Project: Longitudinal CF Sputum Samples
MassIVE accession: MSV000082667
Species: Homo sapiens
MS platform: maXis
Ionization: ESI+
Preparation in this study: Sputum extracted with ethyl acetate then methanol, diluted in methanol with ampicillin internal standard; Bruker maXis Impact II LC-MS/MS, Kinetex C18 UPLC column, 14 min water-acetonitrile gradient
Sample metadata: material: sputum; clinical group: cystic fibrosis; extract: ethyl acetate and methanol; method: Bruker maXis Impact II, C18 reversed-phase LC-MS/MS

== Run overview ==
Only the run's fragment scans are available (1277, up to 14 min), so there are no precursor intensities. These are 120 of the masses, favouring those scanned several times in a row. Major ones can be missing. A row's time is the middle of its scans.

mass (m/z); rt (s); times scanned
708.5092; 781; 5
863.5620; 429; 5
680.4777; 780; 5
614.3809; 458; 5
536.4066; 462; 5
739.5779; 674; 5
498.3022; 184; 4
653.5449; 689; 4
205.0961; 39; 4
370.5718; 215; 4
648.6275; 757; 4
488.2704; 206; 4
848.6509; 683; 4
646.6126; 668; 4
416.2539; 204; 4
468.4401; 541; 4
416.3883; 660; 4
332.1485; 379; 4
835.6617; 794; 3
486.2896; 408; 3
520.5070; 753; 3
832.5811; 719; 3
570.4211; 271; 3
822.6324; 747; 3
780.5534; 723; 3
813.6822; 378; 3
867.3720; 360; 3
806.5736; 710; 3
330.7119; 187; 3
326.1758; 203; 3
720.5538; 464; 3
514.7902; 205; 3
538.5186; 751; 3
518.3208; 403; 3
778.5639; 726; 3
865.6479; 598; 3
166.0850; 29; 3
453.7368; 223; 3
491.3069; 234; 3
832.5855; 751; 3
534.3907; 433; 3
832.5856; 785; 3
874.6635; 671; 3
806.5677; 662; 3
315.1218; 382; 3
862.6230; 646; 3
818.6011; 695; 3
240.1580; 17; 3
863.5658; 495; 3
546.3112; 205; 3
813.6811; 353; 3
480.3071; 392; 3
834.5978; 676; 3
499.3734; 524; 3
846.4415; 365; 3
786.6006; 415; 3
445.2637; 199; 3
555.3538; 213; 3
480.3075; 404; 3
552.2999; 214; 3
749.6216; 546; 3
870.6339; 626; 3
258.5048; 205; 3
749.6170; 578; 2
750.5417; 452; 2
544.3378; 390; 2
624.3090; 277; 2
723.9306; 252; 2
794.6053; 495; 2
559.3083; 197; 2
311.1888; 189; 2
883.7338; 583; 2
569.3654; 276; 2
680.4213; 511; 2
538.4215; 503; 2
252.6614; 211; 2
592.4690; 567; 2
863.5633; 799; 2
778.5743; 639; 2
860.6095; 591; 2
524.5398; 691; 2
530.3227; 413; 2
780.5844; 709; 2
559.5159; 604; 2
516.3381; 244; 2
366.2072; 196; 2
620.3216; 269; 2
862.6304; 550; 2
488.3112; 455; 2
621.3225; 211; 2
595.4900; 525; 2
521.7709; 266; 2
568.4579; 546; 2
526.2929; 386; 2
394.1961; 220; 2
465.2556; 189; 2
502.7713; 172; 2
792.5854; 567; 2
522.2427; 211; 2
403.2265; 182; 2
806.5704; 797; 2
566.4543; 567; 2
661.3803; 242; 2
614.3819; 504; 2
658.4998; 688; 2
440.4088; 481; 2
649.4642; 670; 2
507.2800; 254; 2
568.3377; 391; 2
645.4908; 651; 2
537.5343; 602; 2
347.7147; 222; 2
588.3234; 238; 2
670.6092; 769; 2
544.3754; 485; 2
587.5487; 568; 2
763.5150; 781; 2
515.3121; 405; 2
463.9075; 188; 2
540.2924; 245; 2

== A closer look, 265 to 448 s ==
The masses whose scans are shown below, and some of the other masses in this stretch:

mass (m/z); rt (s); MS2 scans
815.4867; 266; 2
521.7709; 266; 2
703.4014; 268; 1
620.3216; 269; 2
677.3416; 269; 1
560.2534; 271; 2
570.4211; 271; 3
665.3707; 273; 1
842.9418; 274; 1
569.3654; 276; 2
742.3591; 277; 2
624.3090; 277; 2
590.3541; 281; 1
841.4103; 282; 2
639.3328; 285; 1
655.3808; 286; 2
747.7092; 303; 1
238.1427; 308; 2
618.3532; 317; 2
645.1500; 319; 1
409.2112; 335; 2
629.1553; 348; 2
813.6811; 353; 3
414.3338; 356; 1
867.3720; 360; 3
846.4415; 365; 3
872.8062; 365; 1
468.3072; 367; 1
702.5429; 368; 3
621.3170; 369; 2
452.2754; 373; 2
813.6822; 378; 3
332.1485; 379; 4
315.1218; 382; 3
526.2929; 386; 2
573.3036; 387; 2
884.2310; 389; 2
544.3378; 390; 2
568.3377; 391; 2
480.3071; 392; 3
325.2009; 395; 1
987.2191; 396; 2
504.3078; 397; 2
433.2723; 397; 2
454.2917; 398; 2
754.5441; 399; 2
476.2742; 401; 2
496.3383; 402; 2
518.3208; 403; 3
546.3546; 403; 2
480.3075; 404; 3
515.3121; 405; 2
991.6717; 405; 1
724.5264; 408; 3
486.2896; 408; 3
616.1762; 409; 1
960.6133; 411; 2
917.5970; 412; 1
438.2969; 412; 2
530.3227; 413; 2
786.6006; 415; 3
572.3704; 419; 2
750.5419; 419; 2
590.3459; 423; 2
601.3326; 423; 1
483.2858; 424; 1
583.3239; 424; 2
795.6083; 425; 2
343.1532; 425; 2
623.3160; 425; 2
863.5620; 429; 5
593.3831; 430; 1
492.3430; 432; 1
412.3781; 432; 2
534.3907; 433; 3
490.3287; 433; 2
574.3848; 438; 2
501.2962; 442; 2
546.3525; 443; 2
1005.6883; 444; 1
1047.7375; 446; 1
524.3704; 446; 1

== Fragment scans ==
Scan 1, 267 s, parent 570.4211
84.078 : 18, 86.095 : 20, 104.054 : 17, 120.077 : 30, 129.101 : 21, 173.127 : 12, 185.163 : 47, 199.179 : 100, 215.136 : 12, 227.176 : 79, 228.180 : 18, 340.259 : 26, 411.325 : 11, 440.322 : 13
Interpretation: Best ion formula, uncertain: C29H56N5O6+.
Possible structures for C29H55N5O6 [M+H]+ (probability): CC(C)CC(N)C(=O)NC(C(=O)NC(CC(C)C)C(=O)NC(CC(C)C)C(=O)NC(CC(C)C)C(=O)O)C(C)C, p=7% | CCC(C)C(NC(=O)C(N)CC(C)C)C(=O)NC(C(=O)NC(C(=O)NC(C(=O)O)C(C)C)C(C)CC)C(C)CC (in silico), p=3% | not listed, p=90%
Annotated peaks: m/z 86.095 C5H12N+ | m/z 129.101 C6H13N2O+ | m/z 173.127 C8H17N2O2+ | m/z 185.163 C10H21N2O+ | m/z 199.179 C11H23N2O+

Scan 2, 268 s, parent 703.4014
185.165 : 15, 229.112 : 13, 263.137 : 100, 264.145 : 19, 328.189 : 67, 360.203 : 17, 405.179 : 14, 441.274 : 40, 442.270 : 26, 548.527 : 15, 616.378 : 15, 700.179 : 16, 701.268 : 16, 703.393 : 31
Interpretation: Likely formula C35H54N6O9 ([M+H]+, ion C35H55N6O9+). A better scan would help confirm this.
Annotated peaks: m/z 185.165 C10H21N2O+ | m/z 229.112 C5H17N4O6+ | m/z 263.137 C14H19N2O3+ | m/z 328.189 C20H26NO3+ | m/z 360.203 C23H26N3O+ | m/z 441.274 C26H37N2O4+ | m/z 442.270 C18H40N3O9+ | m/z 616.378 C33H52N4O7+• | m/z 703.393 C35H55N6O9+ precursor

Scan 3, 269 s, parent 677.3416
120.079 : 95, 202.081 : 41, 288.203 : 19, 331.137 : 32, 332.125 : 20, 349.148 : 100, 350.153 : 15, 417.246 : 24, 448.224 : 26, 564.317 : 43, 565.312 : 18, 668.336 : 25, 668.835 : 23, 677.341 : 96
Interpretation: No confident match or formula.

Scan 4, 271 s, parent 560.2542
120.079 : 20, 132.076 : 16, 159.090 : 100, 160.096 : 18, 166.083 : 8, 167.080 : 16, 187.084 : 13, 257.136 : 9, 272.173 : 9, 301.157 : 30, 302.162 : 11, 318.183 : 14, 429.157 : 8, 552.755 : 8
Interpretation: Best ion formula, uncertain: C27H38N5O6S+. A better scan would help confirm this.
Annotated peaks: m/z 120.079 C8H10N+ | m/z 132.076 C4H10N3O2+ | m/z 159.090 C10H11N2+ | m/z 160.096 C7H14NO3+ | m/z 167.080 C8H11N2O2+ | m/z 187.084 C11H11N2O+ | m/z 257.136 C13H21O5+ | m/z 272.173 C16H22N3O+ | m/z 429.157 C21H25N4O4S+

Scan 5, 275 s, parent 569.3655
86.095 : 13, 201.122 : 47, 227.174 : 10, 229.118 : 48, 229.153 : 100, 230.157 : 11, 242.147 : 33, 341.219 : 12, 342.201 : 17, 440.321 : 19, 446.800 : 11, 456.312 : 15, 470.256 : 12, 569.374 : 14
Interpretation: Best ion formula, uncertain: C27H49N6O7+. A better scan would help confirm this.
Annotated peaks: m/z 86.095 C5H12N+ | m/z 201.122 C9H17N2O3+ | m/z 227.174 C12H23N2O2+ | m/z 229.153 C11H21N2O3+ | m/z 341.219 C18H31NO5+• | m/z 440.321 C22H42N5O4+ | m/z 470.256 C21H36N5O7+ (loss of C6H13N)

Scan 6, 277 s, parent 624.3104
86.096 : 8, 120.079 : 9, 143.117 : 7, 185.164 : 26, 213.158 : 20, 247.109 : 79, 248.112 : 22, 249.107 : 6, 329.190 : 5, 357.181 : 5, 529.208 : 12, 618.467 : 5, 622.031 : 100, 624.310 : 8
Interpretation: Fragments with one fitting formula: 143.117 C7H15N2O+, 86.096 C5H12N+.

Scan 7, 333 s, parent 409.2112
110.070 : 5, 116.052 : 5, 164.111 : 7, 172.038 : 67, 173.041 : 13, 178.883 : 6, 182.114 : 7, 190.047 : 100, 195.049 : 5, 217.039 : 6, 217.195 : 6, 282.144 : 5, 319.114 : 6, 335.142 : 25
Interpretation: Best ion formula, uncertain: C24H29N2O4+. A better scan would help confirm this. Much of the strong signal is not assigned to this ion.

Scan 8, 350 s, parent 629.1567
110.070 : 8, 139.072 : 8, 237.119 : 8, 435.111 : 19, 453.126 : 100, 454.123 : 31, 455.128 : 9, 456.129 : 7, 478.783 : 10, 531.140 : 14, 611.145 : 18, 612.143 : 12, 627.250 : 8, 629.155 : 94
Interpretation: Precursor loses H2O to 611.145. Fragments with one fitting formula: 110.070 C5H8N3+.

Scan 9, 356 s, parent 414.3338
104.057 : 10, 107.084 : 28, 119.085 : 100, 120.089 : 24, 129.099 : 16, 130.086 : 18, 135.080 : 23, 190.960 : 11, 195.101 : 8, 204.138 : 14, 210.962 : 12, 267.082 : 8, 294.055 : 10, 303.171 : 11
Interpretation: Fragments with one fitting formula: 119.085 C9H11+, 107.084 C8H11+.

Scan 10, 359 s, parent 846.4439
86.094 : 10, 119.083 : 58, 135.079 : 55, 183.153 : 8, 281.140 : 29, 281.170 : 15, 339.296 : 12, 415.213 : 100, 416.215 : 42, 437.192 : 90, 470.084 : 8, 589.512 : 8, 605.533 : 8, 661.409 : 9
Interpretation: Best ion formula, uncertain: C48H64NO12+. This ion alone may not settle the call.
Annotated peaks: m/z 135.079 C9H11O+ | m/z 281.140 C18H19NO2+• | m/z 415.213 C17H35O11+ | m/z 437.192 C26H29O6+

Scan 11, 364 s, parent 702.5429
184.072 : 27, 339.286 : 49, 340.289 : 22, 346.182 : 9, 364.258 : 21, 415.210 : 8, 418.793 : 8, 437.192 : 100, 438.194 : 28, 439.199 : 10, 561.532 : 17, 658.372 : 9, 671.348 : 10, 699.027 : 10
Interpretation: Best ion formula, uncertain: C39H77NO7P+.

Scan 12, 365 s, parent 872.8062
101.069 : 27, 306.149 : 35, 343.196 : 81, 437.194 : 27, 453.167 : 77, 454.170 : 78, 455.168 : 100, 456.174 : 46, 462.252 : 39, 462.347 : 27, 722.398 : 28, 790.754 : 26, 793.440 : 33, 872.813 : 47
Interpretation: Fragments with one fitting formula: 101.069 C4H9N2O+.

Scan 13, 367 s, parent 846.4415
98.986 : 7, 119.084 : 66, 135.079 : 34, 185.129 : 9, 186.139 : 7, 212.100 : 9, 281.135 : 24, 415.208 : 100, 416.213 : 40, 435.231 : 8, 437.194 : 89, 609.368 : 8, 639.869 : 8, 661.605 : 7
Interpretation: Best ion formula, uncertain: C48H64NO12+. This ion alone may not settle the call.
Annotated peaks: m/z 135.079 C9H11O+ | m/z 281.135 C15H21O5+ | m/z 415.208 C24H31O6+ | m/z 437.194 C26H29O6+

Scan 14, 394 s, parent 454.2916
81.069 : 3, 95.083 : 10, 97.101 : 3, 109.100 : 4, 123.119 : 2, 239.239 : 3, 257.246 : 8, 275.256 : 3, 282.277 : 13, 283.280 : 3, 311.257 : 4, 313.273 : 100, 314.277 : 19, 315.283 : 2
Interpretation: [M+H]+ of LPE 16:0, C21H44NO7P (rule-based lipid annotation).
Annotated peaks: m/z 257.246 C16H33O2+ | m/z 282.277 C18H36NO+ | m/z 313.273 C19H37O3+

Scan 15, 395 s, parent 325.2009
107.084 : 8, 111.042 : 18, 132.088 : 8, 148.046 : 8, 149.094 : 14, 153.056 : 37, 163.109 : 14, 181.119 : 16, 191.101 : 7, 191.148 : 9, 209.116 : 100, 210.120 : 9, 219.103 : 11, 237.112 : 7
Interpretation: Best ion formula, uncertain: C18H29O5+. A better scan would help confirm this.
Annotated peaks: m/z 111.042 C6H7O2+ | m/z 209.116 C12H17O3+

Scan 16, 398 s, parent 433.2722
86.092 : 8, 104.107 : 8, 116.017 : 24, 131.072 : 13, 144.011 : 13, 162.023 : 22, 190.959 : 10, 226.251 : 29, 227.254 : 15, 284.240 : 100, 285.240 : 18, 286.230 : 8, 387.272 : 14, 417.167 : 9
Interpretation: Unassigned.

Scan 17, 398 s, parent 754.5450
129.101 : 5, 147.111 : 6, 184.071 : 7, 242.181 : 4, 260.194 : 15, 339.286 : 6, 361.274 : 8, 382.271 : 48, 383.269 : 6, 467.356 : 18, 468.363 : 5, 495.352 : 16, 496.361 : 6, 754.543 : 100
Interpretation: Fragments with one fitting formula: 147.111 C6H15N2O2+.

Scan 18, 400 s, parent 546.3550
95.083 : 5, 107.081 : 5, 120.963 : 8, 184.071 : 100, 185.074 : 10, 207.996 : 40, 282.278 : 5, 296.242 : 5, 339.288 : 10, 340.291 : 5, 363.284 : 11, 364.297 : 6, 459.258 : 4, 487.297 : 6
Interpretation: A weak lead: LPC 20:3, C28H52NO7P, [M+H]+.
Annotated peaks: m/z 282.278 C18H36NO+ | m/z 339.288 C21H39O3+

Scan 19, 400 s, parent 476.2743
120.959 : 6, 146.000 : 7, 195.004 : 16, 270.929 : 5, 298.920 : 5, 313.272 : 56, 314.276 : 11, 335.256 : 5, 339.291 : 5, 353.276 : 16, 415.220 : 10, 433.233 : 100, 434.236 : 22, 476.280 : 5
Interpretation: Elutes with scan 14, and the two masses fit one molecule, C21H44NO7P, as [M+H]+ there and [M+Na]+ here. So this ion is probably C21H44NNaO7P+.

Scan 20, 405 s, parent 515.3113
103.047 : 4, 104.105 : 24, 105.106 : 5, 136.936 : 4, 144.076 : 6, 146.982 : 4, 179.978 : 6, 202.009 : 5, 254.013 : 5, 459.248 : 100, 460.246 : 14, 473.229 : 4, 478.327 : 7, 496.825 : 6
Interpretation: Precursor loses C4H8 to 459.248. Fragments with one fitting formula: 104.105 C5H14NO+. Possible markers: 104.105 (choline).

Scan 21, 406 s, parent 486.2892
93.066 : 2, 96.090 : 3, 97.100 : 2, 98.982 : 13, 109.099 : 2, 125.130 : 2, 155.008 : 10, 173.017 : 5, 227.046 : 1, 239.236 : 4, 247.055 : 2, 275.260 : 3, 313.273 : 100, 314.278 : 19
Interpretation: Likely the lipid LPG 16:0 (C22H45O9P, [M+H]+). The selected precursor is its M+1 isotope peak.

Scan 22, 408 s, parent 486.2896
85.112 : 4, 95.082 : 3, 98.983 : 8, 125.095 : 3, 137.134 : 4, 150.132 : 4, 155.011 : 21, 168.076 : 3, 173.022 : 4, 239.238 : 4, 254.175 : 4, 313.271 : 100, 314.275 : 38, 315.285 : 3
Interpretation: Likely the lipid LPG 16:0 (C22H45O9P, [M+H]+). The selected precursor is its M+1 isotope peak.

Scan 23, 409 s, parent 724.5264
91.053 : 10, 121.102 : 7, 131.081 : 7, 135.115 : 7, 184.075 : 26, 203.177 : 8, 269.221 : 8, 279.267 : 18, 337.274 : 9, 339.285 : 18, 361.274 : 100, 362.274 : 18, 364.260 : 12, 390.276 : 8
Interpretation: Likely formula C41H74NO7P ([M+H]+, ion C41H75NO7P+). Class: Glycerophospholipids.
Annotated peaks: m/z 91.053 C7H7+ | m/z 203.177 C15H23+ | m/z 279.267 C19H35O+ | m/z 361.274 C26H35N+•

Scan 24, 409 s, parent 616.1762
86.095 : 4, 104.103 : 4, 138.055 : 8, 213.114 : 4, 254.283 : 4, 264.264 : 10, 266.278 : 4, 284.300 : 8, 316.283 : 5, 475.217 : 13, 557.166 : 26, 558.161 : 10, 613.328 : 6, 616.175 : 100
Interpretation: Fragments with one fitting formula: 138.055 C7H8NO2+, 86.095 C5H12N+. Possible markers: 86.095 (leucine or isoleucine immonium).

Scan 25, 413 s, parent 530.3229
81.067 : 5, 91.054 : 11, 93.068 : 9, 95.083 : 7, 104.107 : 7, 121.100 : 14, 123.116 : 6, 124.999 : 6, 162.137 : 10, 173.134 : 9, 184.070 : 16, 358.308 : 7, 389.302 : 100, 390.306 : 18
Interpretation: The ion is C27H49NO7P+. Class: Glycerophospholipids. A better scan would help confirm this.
Annotated peaks: m/z 91.054 C7H7+ | m/z 104.107 C5H14NO+ | m/z 121.100 C9H13+ | m/z 123.116 C9H15+ | m/z 124.999 C2H6O4P+ | m/z 358.308 C24H40NO+ | m/z 389.302 C25H41O3+

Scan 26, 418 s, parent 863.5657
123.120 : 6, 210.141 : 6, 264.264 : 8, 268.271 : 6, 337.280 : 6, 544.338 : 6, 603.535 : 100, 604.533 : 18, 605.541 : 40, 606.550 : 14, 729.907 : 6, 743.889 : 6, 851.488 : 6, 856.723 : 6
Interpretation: Best ion formula, uncertain: C45H84O13P+. A better scan would help confirm this.

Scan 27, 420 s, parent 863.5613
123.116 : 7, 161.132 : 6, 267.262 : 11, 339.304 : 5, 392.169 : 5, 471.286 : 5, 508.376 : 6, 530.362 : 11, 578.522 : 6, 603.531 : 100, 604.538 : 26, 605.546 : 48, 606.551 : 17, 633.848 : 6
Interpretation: Likely the lipid PI 36:2 (C45H83O13P, [M+H]+).
Annotated peaks: m/z 123.116 C9H15+ | m/z 161.132 C12H17+ | m/z 339.304 C25H39+ | m/z 603.531 C39H71O4+ | m/z 604.538 C39H72O4+• | m/z 605.546 C39H73O4+

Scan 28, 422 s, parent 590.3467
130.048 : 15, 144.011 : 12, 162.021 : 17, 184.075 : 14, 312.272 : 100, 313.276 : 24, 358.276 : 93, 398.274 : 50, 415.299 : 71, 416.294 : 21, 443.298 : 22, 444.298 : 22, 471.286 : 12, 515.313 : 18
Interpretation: Likely formula C28H51N3O8S ([M+H]+, ion C28H52N3O8S+).
Annotated peaks: m/z 130.048 C5H8NO3+ | m/z 144.011 C5H6NO2S+ | m/z 162.021 C5H8NO3S+ | m/z 358.276 C20H40NO2S+ | m/z 398.274 C21H38N2O5+• | m/z 415.299 C27H43OS+ | m/z 416.294 C26H42NOS+ | m/z 443.298 C24H43O7+ | m/z 471.286 C24H43N2O5S+ | m/z 515.313 C26H47N2O6S+ (loss of C2H5NO2)

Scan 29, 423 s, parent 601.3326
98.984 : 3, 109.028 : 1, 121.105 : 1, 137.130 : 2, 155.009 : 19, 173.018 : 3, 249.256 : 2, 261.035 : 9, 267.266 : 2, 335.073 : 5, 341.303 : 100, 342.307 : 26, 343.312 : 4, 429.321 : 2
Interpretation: A weak lead: LPI 18:0, C27H53O12P, [M+H]+.
Annotated peaks: m/z 155.009 C3H8O5P+ | m/z 261.035 C6H14O9P+ | m/z 335.073 C9H20O11P+ | m/z 341.303 C21H41O3+

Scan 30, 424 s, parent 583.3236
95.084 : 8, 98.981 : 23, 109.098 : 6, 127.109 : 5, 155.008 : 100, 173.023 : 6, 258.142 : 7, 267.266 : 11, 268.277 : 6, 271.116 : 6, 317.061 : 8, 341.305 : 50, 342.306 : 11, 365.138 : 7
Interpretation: Comes out with scan 29, and the two masses fit one molecule, C27H53O12P, as [M+H]+ there and [M+H-H2O]+ here. From this scan alone: Best ion formula, uncertain: C32H48NaO8+. A better scan would help confirm this.
Annotated peaks: m/z 95.084 C7H11+ | m/z 267.266 C18H35O+ | m/z 271.116 C13H19O6+ | m/z 317.061 C14H14NaO7+

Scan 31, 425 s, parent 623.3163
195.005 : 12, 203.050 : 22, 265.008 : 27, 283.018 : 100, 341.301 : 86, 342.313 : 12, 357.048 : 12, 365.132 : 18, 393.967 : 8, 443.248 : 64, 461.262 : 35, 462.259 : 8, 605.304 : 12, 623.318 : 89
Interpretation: Appears at about the same time as scan 29, and the two masses fit one molecule, C27H53O12P, as [M+H]+ there and [M+Na]+ here. Without that clue: Precursor loses H2O to 605.304, C6H10O5 to 461.262.

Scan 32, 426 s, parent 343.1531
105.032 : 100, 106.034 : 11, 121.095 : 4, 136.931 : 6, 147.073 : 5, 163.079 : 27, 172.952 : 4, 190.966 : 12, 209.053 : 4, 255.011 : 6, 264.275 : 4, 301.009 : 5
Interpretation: [M+H]+ of C20H22O5; a weak lead is Di(propylene glycol) dibenzoate, CC(COCC(C)OC(=O)c1ccccc1)OC(=O)c1ccccc1 or something close to it. A better scan would help confirm this.
Possible structures for C20H22O5 [M+H]+ (probability): Di(propylene glycol) dibenzoate, CC(COCC(C)OC(=O)c1ccccc1)OC(=O)c1ccccc1, p=42% | 3-(2-benzoyloxypropoxy)propyl benzoate, CC(COCCCOC(=O)c1ccccc1)OC(=O)c1ccccc1, p=12% | 2-(2-benzoyloxypropoxy)propyl benzoate, CC(COC(=O)c1ccccc1)OCC(C)OC(=O)c1ccccc1, p=8% | 3-(3-benzoyloxypropoxy)propyl benzoate, O=C(OCCCOCCCOC(=O)c1ccccc1)c1ccccc1, p=7% | not listed, p=31%
Annotated peaks: m/z 105.032 C7H5O+

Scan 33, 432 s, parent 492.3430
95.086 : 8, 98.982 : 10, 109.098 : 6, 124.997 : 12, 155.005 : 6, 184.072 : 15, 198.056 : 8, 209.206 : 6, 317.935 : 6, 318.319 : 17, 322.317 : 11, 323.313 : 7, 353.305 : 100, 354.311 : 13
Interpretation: The ion is C25H51NO6P+. A better scan would help confirm this.

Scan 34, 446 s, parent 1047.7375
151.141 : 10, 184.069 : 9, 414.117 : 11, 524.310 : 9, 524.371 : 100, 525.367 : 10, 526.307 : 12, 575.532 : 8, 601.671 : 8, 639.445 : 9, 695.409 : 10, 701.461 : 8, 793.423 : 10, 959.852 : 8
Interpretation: The ion is C52H109N2O14P2+. A better scan would help confirm this. Much of the strong signal is not assigned to this ion.

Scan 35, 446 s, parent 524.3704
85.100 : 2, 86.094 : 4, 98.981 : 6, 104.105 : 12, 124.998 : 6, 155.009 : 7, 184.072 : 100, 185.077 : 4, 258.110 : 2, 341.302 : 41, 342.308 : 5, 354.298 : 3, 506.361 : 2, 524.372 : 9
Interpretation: Lipid: LPC 18:0 (C26H54NO7P, [M+H]+).
Annotated peaks: m/z 124.998 C2H6O4P+ | m/z 155.009 C3H8O5P+ | m/z 341.302 C21H41O3+ | m/z 524.372 C26H55NO7P+ precursor

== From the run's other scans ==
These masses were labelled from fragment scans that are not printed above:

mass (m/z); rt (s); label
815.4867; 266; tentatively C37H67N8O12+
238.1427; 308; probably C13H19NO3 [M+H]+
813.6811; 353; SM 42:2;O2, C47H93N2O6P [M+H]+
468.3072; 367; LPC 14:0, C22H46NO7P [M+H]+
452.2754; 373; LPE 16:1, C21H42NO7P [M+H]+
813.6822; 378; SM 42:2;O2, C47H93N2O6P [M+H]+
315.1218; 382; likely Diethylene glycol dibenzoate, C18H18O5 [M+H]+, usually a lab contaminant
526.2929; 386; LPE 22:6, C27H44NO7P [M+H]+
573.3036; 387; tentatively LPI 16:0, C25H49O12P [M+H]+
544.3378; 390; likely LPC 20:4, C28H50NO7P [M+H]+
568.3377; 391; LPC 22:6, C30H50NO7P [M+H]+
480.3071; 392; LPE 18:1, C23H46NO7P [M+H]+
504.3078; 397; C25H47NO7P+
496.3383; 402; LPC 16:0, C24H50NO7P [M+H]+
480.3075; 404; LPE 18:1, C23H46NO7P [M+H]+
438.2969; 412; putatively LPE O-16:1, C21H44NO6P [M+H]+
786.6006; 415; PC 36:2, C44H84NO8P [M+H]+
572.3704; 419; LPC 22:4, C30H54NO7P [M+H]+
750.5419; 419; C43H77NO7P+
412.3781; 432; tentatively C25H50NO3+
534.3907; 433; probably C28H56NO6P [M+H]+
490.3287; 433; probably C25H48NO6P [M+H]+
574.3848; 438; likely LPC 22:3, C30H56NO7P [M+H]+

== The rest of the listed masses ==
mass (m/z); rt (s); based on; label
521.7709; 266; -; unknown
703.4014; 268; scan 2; probably C35H54N6O9 [M+H]+
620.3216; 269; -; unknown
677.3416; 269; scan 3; unknown
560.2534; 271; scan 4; tentatively C27H38N5O6S+
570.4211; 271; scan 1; tentatively C29H56N5O6+
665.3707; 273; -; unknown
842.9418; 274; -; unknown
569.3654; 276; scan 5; tentatively C27H49N6O7+
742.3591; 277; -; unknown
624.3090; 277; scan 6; unknown
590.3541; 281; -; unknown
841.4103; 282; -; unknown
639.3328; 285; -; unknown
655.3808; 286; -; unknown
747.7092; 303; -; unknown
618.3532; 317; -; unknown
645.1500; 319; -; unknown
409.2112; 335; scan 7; tentatively C24H29N2O4+ (the spectrum may be mixed)
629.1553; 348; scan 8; unknown
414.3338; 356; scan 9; unknown
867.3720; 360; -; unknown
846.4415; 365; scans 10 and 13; tentatively C48H64NO12+
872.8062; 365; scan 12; unknown
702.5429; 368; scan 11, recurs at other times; tentatively C39H77NO7P+ (perhaps background, or a peak's tail)
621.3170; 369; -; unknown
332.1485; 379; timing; probably [M+NH4]+ of the molecule that gives 315.1218 (likely Diethylene glycol dibenzoate), usually a lab contaminant
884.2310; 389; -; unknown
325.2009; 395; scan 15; tentatively C18H29O5+
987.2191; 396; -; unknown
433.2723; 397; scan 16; unknown
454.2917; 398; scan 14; LPE 16:0, C21H44NO7P [M+H]+
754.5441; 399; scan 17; unknown
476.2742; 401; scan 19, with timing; probably [M+Na]+ of the molecule that gives 454.2917 (LPE 16:0)
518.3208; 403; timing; probably [M+Na]+ of the molecule that gives 496.3383 (LPC 16:0)
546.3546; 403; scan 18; tentatively LPC 20:3, C28H52NO7P [M+H]+
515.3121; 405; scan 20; unknown
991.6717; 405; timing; probably [2M+H]+ of the molecule that gives 496.3383 (LPC 16:0)
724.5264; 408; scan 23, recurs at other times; probably C41H74NO7P [M+H]+ (perhaps background, or a peak's tail)
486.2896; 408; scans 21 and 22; perhaps an isotope peak of C22H46O9P+
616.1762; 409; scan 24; unknown
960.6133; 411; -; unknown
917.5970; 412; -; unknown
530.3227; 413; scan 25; probably C27H49NO7P+
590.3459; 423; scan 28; probably C28H51N3O8S [M+H]+
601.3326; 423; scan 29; tentatively LPI 18:0, C27H53O12P [M+H]+
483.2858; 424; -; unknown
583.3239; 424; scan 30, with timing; tentatively C32H48NaO8+, though it may just be [M+H-H2O]+ of the molecule that gives 601.3326 (tentatively LPI 18:0)
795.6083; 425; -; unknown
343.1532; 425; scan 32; tentatively Di(propylene glycol) dibenzoate or an isomer, C20H22O5 [M+H]+, usually a lab contaminant
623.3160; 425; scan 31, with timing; probably [M+Na]+ of the molecule that gives 601.3326 (tentatively LPI 18:0)
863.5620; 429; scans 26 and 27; likely PI 36:2, C45H83O13P [M+H]+
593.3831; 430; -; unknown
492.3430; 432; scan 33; probably C25H51NO6P+
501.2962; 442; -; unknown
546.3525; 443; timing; probably [M+Na]+ of the molecule that gives 524.3704 (LPC 18:0)
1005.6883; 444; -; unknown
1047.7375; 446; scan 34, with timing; probably [2M+H]+ of the molecule that gives 524.3704 (LPC 18:0)
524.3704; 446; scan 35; LPC 18:0, C26H54NO7P [M+H]+

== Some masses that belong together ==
- At 382 s, 2 masses probably come from one molecule, likely Diethylene glycol dibenzoate (C18H18O5), usually a lab contaminant: 315.1218 [M+H]+ and 332.1485 [M+NH4]+.
- At 398 s, 2 masses probably come from one molecule, LPE 16:0 (C21H44NO7P): 454.2917 [M+H]+ and 476.2742 [M+Na]+.
- At 402 s, 3 masses probably come from one molecule, LPC 16:0 (C24H50NO7P): 496.3383 [M+H]+, 518.3208 [M+Na]+ and 991.6717 [2M+H]+.
- At 423 s, 2 masses probably come from one molecule, tentatively LPI 18:0 (C27H53O12P): 601.3326 [M+H]+ and 623.3160 [M+Na]+.
- At 446 s, 3 masses probably come from one molecule, LPC 18:0 (C26H54NO7P): 524.3704 [M+H]+, 546.3525 [M+Na]+ and 1047.7375 [2M+H]+.